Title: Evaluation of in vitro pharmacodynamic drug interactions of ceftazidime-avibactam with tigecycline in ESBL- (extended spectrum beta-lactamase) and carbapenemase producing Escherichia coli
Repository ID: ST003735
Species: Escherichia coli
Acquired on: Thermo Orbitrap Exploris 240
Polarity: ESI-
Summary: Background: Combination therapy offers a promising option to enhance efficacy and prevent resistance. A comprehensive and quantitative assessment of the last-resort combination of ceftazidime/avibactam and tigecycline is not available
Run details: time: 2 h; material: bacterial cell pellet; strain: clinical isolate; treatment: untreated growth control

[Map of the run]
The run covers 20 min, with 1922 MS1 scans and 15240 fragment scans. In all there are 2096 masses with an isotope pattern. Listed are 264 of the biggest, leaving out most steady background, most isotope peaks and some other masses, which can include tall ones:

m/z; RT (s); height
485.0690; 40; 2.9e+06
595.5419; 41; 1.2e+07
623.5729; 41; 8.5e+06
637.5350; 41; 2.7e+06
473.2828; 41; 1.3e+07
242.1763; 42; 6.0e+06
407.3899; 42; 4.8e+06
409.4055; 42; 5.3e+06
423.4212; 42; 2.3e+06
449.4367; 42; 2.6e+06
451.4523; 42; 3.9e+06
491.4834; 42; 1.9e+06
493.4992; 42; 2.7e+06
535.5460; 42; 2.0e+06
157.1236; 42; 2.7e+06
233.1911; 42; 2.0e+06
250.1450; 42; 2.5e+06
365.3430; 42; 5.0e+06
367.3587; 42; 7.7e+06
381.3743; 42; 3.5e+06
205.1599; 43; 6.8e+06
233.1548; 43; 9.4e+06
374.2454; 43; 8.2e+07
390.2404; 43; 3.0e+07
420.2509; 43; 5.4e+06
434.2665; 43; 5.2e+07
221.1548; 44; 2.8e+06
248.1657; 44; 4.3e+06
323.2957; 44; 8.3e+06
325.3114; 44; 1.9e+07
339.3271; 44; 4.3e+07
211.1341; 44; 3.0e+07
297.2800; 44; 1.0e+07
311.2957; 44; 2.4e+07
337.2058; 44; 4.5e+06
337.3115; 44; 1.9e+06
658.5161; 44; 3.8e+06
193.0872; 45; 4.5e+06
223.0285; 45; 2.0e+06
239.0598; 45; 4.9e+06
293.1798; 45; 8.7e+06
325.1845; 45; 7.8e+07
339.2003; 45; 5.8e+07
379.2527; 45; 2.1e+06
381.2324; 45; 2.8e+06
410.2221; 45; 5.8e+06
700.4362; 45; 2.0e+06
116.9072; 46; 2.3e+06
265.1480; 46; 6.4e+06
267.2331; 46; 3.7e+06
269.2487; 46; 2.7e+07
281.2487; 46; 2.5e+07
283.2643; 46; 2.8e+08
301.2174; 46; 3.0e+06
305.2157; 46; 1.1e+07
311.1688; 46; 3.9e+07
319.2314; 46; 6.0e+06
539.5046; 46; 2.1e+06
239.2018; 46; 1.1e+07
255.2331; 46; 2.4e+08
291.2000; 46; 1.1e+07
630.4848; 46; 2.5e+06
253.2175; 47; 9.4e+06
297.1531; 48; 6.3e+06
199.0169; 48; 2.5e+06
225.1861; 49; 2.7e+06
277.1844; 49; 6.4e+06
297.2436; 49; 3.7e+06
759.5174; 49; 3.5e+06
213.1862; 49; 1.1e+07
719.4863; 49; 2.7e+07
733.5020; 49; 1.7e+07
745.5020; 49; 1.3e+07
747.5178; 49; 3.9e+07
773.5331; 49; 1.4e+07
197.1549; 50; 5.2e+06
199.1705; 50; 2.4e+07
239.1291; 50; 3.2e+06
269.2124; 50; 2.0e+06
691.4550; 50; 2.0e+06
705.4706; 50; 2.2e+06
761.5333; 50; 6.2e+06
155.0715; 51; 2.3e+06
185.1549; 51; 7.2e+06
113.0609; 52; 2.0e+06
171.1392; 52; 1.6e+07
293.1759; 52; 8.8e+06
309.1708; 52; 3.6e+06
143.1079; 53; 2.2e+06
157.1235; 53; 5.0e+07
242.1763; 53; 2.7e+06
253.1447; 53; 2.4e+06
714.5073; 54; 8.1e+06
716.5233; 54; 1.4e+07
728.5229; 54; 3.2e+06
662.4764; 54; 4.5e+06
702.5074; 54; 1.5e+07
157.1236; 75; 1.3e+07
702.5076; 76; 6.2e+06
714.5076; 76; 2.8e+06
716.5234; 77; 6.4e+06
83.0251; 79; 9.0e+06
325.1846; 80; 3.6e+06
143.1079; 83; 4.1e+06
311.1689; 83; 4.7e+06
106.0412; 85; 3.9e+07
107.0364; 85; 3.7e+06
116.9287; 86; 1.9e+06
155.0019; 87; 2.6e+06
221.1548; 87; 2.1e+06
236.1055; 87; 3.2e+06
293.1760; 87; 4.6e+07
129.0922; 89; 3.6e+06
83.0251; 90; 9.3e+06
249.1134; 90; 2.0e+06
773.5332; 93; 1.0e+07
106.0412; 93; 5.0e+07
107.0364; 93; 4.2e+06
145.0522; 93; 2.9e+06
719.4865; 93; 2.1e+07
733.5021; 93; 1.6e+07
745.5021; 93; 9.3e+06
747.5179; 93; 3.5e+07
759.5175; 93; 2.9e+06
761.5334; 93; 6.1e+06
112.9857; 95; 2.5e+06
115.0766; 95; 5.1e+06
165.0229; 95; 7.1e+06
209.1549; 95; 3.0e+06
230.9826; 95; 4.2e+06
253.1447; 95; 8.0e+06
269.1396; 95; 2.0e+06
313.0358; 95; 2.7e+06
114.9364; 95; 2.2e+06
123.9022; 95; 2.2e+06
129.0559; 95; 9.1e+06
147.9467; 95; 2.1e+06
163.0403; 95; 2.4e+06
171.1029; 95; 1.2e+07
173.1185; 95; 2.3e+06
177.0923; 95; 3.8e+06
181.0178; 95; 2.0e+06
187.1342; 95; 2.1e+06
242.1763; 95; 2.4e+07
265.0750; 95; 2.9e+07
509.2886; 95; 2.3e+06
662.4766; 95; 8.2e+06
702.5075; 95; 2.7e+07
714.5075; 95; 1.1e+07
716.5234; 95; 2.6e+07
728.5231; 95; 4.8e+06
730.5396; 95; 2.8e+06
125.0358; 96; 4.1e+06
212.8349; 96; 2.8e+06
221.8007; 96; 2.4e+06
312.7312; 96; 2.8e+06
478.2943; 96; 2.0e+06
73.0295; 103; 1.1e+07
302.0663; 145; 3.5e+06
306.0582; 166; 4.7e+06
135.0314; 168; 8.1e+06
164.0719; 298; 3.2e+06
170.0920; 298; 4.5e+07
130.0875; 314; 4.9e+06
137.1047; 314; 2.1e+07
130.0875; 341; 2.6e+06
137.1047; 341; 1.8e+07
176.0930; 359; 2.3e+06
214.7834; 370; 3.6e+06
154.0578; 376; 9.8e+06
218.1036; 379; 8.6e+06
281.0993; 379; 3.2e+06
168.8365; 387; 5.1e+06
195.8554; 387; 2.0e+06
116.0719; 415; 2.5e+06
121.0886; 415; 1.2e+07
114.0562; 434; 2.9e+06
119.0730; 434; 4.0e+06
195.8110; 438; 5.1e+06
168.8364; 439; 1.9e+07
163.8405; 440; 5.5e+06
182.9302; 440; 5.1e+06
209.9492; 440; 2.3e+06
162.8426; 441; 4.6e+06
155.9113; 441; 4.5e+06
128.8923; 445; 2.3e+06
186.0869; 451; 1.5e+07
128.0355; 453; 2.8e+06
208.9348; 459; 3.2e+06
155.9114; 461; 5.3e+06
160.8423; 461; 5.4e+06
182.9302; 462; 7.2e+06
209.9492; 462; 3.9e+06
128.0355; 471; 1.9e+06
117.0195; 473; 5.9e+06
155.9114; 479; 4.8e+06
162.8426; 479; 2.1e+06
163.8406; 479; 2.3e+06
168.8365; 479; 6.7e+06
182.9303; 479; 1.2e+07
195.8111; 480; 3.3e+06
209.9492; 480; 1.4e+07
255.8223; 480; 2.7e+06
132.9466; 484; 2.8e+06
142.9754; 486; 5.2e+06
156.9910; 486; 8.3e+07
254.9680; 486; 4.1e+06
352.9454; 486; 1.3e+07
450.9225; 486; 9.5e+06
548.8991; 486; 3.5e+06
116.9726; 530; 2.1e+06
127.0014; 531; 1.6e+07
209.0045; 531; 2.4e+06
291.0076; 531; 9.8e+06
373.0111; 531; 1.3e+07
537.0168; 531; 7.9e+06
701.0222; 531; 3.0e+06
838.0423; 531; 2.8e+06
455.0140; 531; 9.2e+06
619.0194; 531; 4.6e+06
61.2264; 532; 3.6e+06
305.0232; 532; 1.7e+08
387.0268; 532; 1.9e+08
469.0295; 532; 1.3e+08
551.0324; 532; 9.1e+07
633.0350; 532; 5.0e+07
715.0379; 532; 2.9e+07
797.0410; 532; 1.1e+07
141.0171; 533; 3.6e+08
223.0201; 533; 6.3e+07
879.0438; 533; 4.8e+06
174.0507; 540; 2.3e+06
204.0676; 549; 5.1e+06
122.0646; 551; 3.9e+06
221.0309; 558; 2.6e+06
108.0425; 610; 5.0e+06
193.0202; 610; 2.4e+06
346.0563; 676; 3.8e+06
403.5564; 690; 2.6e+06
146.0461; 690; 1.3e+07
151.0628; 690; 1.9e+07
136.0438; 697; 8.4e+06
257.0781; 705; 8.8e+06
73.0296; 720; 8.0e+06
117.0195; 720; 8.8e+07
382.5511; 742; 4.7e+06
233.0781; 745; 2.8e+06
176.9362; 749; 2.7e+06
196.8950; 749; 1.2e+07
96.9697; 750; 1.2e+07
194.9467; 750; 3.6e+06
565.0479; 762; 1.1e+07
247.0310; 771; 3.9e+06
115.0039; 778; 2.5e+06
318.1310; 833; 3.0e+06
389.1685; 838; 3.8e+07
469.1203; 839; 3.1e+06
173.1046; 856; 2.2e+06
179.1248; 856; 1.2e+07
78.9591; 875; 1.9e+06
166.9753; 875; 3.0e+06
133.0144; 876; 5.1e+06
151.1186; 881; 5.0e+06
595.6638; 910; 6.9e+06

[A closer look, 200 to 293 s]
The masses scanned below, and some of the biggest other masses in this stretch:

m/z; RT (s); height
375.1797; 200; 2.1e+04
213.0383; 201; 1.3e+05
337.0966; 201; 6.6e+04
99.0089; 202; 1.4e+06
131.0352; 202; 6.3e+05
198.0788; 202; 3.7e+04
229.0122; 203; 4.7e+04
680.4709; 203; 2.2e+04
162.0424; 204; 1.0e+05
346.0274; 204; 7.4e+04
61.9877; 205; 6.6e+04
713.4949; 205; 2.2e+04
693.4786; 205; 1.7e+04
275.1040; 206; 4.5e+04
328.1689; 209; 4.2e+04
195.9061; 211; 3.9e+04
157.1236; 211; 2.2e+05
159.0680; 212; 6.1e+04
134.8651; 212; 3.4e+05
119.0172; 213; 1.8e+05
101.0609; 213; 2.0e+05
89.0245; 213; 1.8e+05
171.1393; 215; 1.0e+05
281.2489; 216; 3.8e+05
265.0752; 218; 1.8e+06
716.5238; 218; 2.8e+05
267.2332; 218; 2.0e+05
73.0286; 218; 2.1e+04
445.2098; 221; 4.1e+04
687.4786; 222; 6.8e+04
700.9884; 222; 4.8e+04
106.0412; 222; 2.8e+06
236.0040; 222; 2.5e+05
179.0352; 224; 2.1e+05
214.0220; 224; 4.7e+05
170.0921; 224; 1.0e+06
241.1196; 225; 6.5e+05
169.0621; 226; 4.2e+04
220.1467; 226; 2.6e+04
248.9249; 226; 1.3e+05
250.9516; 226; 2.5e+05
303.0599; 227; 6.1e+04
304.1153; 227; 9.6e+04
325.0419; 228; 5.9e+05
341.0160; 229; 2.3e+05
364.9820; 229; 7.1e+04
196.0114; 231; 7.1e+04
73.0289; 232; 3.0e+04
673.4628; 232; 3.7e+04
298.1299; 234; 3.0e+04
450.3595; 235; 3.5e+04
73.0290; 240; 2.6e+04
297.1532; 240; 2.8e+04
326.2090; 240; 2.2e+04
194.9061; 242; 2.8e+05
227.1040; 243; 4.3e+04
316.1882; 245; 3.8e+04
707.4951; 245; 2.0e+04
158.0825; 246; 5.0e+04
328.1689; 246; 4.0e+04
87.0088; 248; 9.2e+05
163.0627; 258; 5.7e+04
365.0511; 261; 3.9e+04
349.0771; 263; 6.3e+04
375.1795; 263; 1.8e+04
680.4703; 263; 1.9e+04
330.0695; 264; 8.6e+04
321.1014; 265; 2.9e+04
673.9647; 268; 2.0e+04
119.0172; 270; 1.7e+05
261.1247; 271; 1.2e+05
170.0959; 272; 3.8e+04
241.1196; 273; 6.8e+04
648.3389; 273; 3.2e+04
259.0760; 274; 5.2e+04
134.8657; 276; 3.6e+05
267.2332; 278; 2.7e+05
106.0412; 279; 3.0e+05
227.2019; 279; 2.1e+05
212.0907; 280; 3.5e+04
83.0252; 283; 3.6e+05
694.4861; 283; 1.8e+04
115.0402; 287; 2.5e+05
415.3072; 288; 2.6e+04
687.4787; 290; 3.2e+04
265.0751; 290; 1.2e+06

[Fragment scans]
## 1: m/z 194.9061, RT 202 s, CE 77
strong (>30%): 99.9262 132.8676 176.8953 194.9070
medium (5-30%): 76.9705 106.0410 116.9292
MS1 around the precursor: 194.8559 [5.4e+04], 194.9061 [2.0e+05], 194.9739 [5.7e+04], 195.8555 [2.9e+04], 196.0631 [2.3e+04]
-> Likely inorganic or metal-containing ion.

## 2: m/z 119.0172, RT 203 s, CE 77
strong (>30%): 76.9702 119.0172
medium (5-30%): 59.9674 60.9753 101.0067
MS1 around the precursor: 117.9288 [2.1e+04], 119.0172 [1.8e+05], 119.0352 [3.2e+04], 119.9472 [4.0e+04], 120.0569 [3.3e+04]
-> Tentative composition C4H7O2S-. Likely class: Sulfonyls.
Peak assignments:
60.9753 CHOS- (C3H6O lost)
76.9702 CHO2S- (C3H6 lost)
101.0067 C4H5OS- (H2O lost)
119.0172 C4H7O2S- precursor

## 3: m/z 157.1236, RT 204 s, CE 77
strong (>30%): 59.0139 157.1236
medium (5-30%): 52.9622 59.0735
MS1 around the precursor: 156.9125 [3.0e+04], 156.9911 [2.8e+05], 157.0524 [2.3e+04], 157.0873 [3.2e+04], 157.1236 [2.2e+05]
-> C9H17O2-; most likely C9H18O2 as [M-H]-. No structure assigned. The spectrum may be mixed.
Ranked candidates for C9H18O2 [M-H]-:
0.28 Heptyl acetate, CCCCCCCOC(C)=O
0.72 none of these
Peak assignments:
59.0139 C2H3O2- (C7H14 lost)
157.1236 C9H17O2- precursor

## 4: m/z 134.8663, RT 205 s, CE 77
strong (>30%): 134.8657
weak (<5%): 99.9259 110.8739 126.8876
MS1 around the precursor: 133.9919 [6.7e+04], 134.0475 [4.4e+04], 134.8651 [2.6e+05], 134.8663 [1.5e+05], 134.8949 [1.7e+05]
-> Likely inorganic or metal-containing ion. This scan alone may not settle the call. The spectrum may be mixed.

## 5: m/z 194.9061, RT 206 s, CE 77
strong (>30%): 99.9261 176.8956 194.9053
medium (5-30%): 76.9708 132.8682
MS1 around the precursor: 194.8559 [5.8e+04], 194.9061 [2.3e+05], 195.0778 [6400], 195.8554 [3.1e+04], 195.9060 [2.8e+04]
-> Likely inorganic or metal-containing ion.

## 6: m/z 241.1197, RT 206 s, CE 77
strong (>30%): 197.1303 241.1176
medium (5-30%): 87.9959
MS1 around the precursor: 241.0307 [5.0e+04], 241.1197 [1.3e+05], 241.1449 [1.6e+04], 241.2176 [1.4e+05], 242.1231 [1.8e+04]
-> C11H17N2O4-; most likely C11H18N2O4 as [M-H]-. No structure assigned. This scan alone may not settle the call. The spectrum may be mixed.
Ranked candidates for C11H18N2O4 [M-H]-:
0.30 Pyroglutamylleucine, CC(C)CC(NC(=O)C1CCC(=O)N1)C(=O)O
0.14 PyroglutamylIsoleucine, CCC(C)C(NC(=O)C1CCC(=O)N1)C(=O)O
0.56 none of these
Peak assignments:
197.1303 C10H17N2O2- (CO2 lost)
241.1176 C11H17N2O4- precursor

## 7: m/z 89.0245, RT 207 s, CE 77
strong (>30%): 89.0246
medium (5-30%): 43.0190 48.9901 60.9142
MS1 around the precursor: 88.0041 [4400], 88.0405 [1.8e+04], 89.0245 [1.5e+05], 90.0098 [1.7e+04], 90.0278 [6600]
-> Ion formula C3H5O3-; adduct and structure open.

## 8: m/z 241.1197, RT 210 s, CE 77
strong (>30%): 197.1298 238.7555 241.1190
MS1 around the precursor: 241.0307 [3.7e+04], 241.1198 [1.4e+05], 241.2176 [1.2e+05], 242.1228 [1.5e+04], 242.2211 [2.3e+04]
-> C11H17N2O4-; most likely C11H18N2O4 as [M-H]-. No structure assigned. This scan alone may not settle the call. The spectrum may be mixed.
Ranked candidates for C11H18N2O4 [M-H]-:
0.42 Pyroglutamylleucine, CC(C)CC(NC(=O)C1CCC(=O)N1)C(=O)O
0.15 PyroglutamylIsoleucine, CCC(C)C(NC(=O)C1CCC(=O)N1)C(=O)O
0.43 none of these
Peak assignments:
197.1298 C10H17N2O2- (CO2 lost)
241.1190 C11H17N2O4- precursor

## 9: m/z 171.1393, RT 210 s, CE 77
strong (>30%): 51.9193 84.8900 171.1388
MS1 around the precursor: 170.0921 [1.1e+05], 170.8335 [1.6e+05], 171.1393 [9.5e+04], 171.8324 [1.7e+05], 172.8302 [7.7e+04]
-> Ion formula C10H19O2-; adduct and structure open. This scan alone may not settle the call. The spectrum may be mixed.

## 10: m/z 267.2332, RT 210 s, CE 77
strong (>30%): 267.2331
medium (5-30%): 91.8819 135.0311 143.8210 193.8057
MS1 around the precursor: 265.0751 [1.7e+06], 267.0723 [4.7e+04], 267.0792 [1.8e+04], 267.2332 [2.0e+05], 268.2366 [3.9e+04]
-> Tentative composition C17H31O2-.

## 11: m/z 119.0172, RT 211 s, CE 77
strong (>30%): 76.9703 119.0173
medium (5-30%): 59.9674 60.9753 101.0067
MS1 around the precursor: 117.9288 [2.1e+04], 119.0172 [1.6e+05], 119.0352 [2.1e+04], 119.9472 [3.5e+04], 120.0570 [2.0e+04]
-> Tentative composition C4H7O2S-. Likely class: Sulfonyls.
Peak assignments:
60.9753 CHOS- (C3H6O lost)
76.9703 CHO2S- (C3H6 lost)
101.0067 C4H5OS- (H2O lost)
119.0173 C4H7O2S- precursor

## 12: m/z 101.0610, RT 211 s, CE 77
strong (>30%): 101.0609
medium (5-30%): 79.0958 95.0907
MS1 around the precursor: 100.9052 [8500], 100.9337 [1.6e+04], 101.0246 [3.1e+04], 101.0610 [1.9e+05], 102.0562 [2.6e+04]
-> Ion formula C5H9O2-; adduct and structure open. This scan alone may not settle the call.

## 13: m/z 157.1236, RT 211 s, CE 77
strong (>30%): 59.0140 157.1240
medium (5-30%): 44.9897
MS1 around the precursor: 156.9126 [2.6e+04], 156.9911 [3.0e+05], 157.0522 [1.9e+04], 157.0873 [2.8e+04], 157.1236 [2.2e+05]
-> C9H17O2-; most likely C9H18O2 as [M-H]-. No structure assigned. This scan alone may not settle the call. The spectrum may be mixed.
Ranked candidates for C9H18O2 [M-H]-:
0.26 Heptyl acetate, CCCCCCCOC(C)=O
0.74 none of these
Peak assignments:
59.0140 C2H3O2- (C7H14 lost)
157.1240 C9H17O2- precursor

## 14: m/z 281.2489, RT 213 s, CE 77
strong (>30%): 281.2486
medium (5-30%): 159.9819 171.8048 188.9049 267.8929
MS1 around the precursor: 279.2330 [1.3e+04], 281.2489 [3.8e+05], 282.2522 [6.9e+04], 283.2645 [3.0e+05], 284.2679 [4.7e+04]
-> Ion formula C18H33O2-; adduct and structure open. Possibly formed in the source.

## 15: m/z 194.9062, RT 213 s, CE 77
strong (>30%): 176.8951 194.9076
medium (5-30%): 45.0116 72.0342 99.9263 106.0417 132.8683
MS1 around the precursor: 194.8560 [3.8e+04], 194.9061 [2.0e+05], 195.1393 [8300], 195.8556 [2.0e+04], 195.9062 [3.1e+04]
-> Likely inorganic or metal-containing ion. This scan alone may not settle the call.

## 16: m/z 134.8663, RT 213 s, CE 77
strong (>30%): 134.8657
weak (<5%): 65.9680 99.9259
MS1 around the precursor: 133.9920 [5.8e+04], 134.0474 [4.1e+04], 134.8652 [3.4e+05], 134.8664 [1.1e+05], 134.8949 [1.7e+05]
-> Likely inorganic or metal-containing ion.

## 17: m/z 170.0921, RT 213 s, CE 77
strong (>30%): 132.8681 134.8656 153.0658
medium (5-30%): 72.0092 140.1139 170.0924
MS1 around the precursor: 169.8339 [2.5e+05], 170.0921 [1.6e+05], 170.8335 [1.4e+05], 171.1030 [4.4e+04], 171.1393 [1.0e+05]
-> Losses from the precursor: NH3 to 153.0658. The spectrum may be mixed.

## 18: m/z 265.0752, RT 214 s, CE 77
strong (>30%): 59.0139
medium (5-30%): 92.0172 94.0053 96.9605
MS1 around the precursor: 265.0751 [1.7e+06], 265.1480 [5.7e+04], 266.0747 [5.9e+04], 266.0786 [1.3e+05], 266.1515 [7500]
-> Tentative composition C10H17O6S-.
Peak assignments:
59.0139 C2H3O2-
96.9605 HO4S-

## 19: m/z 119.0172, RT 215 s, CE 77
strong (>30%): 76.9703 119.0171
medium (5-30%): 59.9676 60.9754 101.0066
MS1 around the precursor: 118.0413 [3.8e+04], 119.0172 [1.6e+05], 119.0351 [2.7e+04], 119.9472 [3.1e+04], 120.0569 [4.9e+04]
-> Tentative composition C4H7O2S-. Likely class: Sulfonyls.
Peak assignments:
60.9754 CHOS- (C3H6O lost)
76.9703 CHO2S- (C3H6 lost)
101.0066 C4H5OS- (H2O lost)
119.0171 C4H7O2S- precursor

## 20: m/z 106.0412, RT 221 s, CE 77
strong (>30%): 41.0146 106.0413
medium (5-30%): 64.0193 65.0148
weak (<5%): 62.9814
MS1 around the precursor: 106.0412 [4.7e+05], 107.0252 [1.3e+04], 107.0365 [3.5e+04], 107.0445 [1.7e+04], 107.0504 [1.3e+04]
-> C5H4N3-; most likely C5H5N3 as [M-H]-. No structure assigned.
Ranked candidates for C5H5N3 [M-H]-:
0.11 5-ethynyl-1H-imidazol-2-amine, C#Cc1cnc(N)[nH]1
0.04 CC(CC#N)=NC#N (in silico)
0.85 none of these
Peak assignments:
64.0193 C4H2N- (CH2N2 lost)
65.0148 C3HN2- (C2H3N lost)
106.0413 C5H4N3- precursor

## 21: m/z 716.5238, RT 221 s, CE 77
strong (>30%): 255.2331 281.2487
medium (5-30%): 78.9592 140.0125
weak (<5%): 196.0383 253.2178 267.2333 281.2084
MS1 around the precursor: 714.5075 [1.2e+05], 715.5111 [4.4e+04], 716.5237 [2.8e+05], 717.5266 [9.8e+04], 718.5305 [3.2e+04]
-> Fragments are those of a phosphatidylethanolamine. Mass fits PE 16:0_18:1, C39H76NO8P, as [M-H]-.
Peak assignments:
78.9592 O3P-
140.0125 C2H7NO4P-
196.0383 C5H11NO5P-
253.2178 C16H29O2-
255.2331 C16H31O2-
281.2487 C18H33O2-

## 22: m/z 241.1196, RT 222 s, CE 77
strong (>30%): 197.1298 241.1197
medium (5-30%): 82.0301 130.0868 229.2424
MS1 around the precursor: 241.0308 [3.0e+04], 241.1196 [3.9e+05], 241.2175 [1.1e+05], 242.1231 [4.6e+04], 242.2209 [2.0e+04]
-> C11H17N2O4-; most likely C11H18N2O4 as [M-H]-. No structure assigned. Likely class: Carboxylic acids and derivatives.
Ranked candidates for C11H18N2O4 [M-H]-:
0.11 Pyroglutamylleucine, CC(C)CC(NC(=O)C1CCC(=O)N1)C(=O)O
0.04 PyroglutamylIsoleucine, CCC(C)C(NC(=O)C1CCC(=O)N1)C(=O)O
0.85 none of these
Peak assignments:
82.0301 C4H4NO-
130.0868 C6H12NO2-
197.1298 C10H17N2O2- (CO2 lost)
241.1197 C11H17N2O4- precursor

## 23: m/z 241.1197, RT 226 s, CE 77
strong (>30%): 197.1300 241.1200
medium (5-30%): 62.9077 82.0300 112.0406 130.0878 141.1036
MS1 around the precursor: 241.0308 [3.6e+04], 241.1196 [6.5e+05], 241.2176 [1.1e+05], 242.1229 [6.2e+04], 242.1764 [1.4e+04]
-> C11H17N2O4-; most likely C11H18N2O4 as [M-H]-. No structure assigned. Likely class: Carboxylic acids and derivatives.
Ranked candidates for C11H18N2O4 [M-H]-:
0.41 Pyroglutamylleucine, CC(C)CC(NC(=O)C1CCC(=O)N1)C(=O)O
0.28 PyroglutamylIsoleucine, CCC(C)C(NC(=O)C1CCC(=O)N1)C(=O)O
0.05 2-[(5-oxopyrrolidine-2-carbonyl)amino]hexanoic acid, CCCCC(NC(=O)C1CCC(=O)N1)C(=O)O
0.26 none of these
Peak assignments:
82.0300 C4H4NO-
112.0406 C5H6NO2-
130.0878 C6H12NO2-
141.1036 C7H13N2O-
197.1300 C10H17N2O2- (CO2 lost)
241.1200 C11H17N2O4- precursor

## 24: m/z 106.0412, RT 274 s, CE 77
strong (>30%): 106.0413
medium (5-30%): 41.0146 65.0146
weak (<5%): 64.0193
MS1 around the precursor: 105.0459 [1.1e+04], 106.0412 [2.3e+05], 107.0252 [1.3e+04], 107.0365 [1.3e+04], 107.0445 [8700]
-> C5H4N3-; most likely C5H5N3 as [M-H]-. No structure assigned.
Ranked candidates for C5H5N3 [M-H]-:
0.11 5-ethynyl-1H-imidazol-2-amine, C#Cc1cnc(N)[nH]1
0.04 CC(CC#N)=NC#N (in silico)
0.85 none of these
Peak assignments:
64.0193 C4H2N- (CH2N2 lost)
65.0146 C3HN2- (C2H3N lost)
106.0413 C5H4N3- precursor

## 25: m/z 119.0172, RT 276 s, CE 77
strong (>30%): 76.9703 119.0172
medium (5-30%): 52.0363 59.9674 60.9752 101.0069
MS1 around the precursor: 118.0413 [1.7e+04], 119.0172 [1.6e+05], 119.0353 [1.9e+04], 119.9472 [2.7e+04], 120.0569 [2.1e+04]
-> Tentative composition C4H7O2S-.
Peak assignments:
60.9752 CHOS- (C3H6O lost)
76.9703 CHO2S- (C3H6 lost)
101.0069 C4H5OS- (H2O lost)
119.0172 C4H7O2S- precursor

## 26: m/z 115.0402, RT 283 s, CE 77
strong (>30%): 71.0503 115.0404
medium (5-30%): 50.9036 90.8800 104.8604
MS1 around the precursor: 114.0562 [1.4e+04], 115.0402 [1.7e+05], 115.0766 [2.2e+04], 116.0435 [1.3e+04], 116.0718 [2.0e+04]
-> C5H7O3-; most likely C5H8O3 as [M-H]-. No structure assigned.
Peak assignments:
71.0503 C4H7O- (CO2 lost)
115.0404 C5H7O3- precursor

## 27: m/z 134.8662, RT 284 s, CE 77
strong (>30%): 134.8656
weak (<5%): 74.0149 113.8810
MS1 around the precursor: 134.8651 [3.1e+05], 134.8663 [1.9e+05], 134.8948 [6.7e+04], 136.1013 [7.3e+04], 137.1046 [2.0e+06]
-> Likely inorganic or metal-containing ion. This scan alone may not settle the call.

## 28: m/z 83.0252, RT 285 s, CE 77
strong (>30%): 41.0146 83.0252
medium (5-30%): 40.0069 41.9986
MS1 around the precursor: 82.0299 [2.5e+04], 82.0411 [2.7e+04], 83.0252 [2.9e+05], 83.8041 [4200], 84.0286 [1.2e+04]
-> C3H3N2O-; most likely C3H4N2O as [M-H]-. No structure assigned.
Ranked candidates for C3H4N2O [M-H]-:
0.25 N-cyanoacetamide, CC(=O)NC#N
0.75 none of these
Peak assignments:
41.9986 CNO- (C2H3N lost)
83.0252 C3H3N2O- precursor

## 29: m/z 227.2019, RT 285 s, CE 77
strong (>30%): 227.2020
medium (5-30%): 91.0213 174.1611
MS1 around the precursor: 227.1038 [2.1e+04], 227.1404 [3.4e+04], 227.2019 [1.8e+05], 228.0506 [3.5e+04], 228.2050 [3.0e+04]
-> Ion formula C14H27O2-; adduct and structure open. This scan alone may not settle the call.

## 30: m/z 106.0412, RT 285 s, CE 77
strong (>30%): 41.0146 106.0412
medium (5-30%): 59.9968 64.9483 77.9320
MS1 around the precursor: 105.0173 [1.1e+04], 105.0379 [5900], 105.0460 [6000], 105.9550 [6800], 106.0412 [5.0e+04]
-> Ion formula C5H4N3-; adduct and structure open.

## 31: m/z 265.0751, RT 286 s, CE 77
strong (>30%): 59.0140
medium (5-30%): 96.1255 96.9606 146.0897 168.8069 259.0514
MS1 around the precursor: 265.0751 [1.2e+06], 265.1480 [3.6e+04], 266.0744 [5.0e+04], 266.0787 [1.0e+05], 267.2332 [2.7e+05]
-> Tentative composition C10H17O6S-.
Peak assignments:
59.0140 C2H3O2-
96.9606 HO4S-

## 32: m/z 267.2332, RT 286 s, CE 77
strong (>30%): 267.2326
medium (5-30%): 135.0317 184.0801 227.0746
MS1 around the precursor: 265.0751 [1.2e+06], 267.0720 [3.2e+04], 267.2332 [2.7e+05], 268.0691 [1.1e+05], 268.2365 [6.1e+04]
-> Tentative composition C17H31O2-.

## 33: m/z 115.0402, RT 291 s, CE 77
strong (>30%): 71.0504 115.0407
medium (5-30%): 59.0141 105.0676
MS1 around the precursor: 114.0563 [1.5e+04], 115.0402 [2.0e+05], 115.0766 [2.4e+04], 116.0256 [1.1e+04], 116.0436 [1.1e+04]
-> C5H7O3-; most likely C5H8O3 as [M-H]-. No structure assigned.
Peak assignments:
59.0141 C2H3O2- (C3H4O lost)
71.0504 C4H7O- (CO2 lost)
115.0407 C5H7O3- precursor

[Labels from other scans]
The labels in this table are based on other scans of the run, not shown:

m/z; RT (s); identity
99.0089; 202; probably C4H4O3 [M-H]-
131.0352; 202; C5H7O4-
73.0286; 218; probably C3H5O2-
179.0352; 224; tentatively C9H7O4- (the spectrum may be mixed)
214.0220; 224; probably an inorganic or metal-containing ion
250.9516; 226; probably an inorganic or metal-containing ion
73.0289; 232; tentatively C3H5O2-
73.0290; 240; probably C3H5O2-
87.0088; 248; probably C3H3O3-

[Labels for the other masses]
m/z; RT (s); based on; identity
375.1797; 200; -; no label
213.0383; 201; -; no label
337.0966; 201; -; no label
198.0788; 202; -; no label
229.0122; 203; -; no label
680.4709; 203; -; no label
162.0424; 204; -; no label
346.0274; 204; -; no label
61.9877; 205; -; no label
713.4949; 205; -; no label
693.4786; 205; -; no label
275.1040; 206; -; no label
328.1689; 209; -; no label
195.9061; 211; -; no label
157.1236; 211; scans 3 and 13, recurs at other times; probably C9H18O2 [M-H]- (the spectrum may be mixed) (perhaps background, or a peak's tail)
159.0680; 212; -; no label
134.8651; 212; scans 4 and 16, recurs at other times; probably an inorganic or metal-containing ion (perhaps background, or a peak's tail)
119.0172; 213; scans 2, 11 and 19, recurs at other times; tentatively C4H7O2S- (perhaps background, or a peak's tail)
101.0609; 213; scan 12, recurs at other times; probably C5H9O2- (perhaps background, or a peak's tail)
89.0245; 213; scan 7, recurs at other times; probably C3H5O3- (perhaps background, or a peak's tail)
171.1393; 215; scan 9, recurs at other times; probably C10H19O2- (the spectrum may be mixed) (perhaps background, or a peak's tail)
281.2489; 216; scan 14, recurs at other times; probably C18H33O2- (perhaps background, or a peak's tail)
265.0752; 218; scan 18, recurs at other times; tentatively C10H17O6S- (perhaps background, or a peak's tail)
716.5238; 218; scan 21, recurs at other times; PE 16:0_18:1, C39H76NO8P [M-H]- (perhaps background, or a peak's tail)
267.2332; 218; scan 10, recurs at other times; tentatively C17H31O2- (perhaps background, or a peak's tail)
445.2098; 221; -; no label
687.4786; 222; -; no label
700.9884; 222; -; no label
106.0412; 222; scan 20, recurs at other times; probably C5H5N3 [M-H]- (perhaps background, or a peak's tail)
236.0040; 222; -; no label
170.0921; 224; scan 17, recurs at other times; no label (perhaps background, or a peak's tail)
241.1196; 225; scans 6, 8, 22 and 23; probably C11H18N2O4 [M-H]- (the spectrum may be mixed)
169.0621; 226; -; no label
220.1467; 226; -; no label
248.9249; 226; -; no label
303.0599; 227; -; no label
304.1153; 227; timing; probably [M+NO3]- of the molecule that gives 241.1196 (C11H18N2O4)
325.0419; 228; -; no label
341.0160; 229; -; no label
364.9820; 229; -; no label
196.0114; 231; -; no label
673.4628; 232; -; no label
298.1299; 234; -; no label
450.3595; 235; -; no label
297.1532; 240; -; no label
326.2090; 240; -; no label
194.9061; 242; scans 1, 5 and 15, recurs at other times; probably an inorganic or metal-containing ion (perhaps background, or a peak's tail)
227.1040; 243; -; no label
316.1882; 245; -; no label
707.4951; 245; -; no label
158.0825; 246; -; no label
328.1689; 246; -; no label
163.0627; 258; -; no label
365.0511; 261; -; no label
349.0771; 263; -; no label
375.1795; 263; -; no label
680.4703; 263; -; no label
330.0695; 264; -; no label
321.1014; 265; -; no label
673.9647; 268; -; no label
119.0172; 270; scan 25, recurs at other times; tentatively C4H7O2S- (perhaps background, or a peak's tail)
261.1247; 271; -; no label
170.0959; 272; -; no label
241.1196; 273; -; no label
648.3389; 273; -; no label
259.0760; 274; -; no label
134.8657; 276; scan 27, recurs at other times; probably an inorganic or metal-containing ion (perhaps background, or a peak's tail)
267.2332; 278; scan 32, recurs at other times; tentatively C17H31O2- (perhaps background, or a peak's tail)
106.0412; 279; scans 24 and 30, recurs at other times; probably C5H5N3 [M-H]- (perhaps background, or a peak's tail)
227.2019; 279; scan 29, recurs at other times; probably C14H27O2- (perhaps background, or a peak's tail)
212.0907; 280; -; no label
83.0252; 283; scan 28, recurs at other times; probably C3H4N2O [M-H]- (perhaps background, or a peak's tail)
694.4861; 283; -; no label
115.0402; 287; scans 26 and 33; probably C5H8O3 [M-H]-
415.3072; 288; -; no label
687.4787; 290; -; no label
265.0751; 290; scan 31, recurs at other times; tentatively C10H17O6S- (perhaps background, or a peak's tail)

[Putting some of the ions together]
- At 225 s, 2 masses probably come from one molecule, C11H18N2O4: 241.1196 [M-H]- and 304.1153 [M+NO3]-.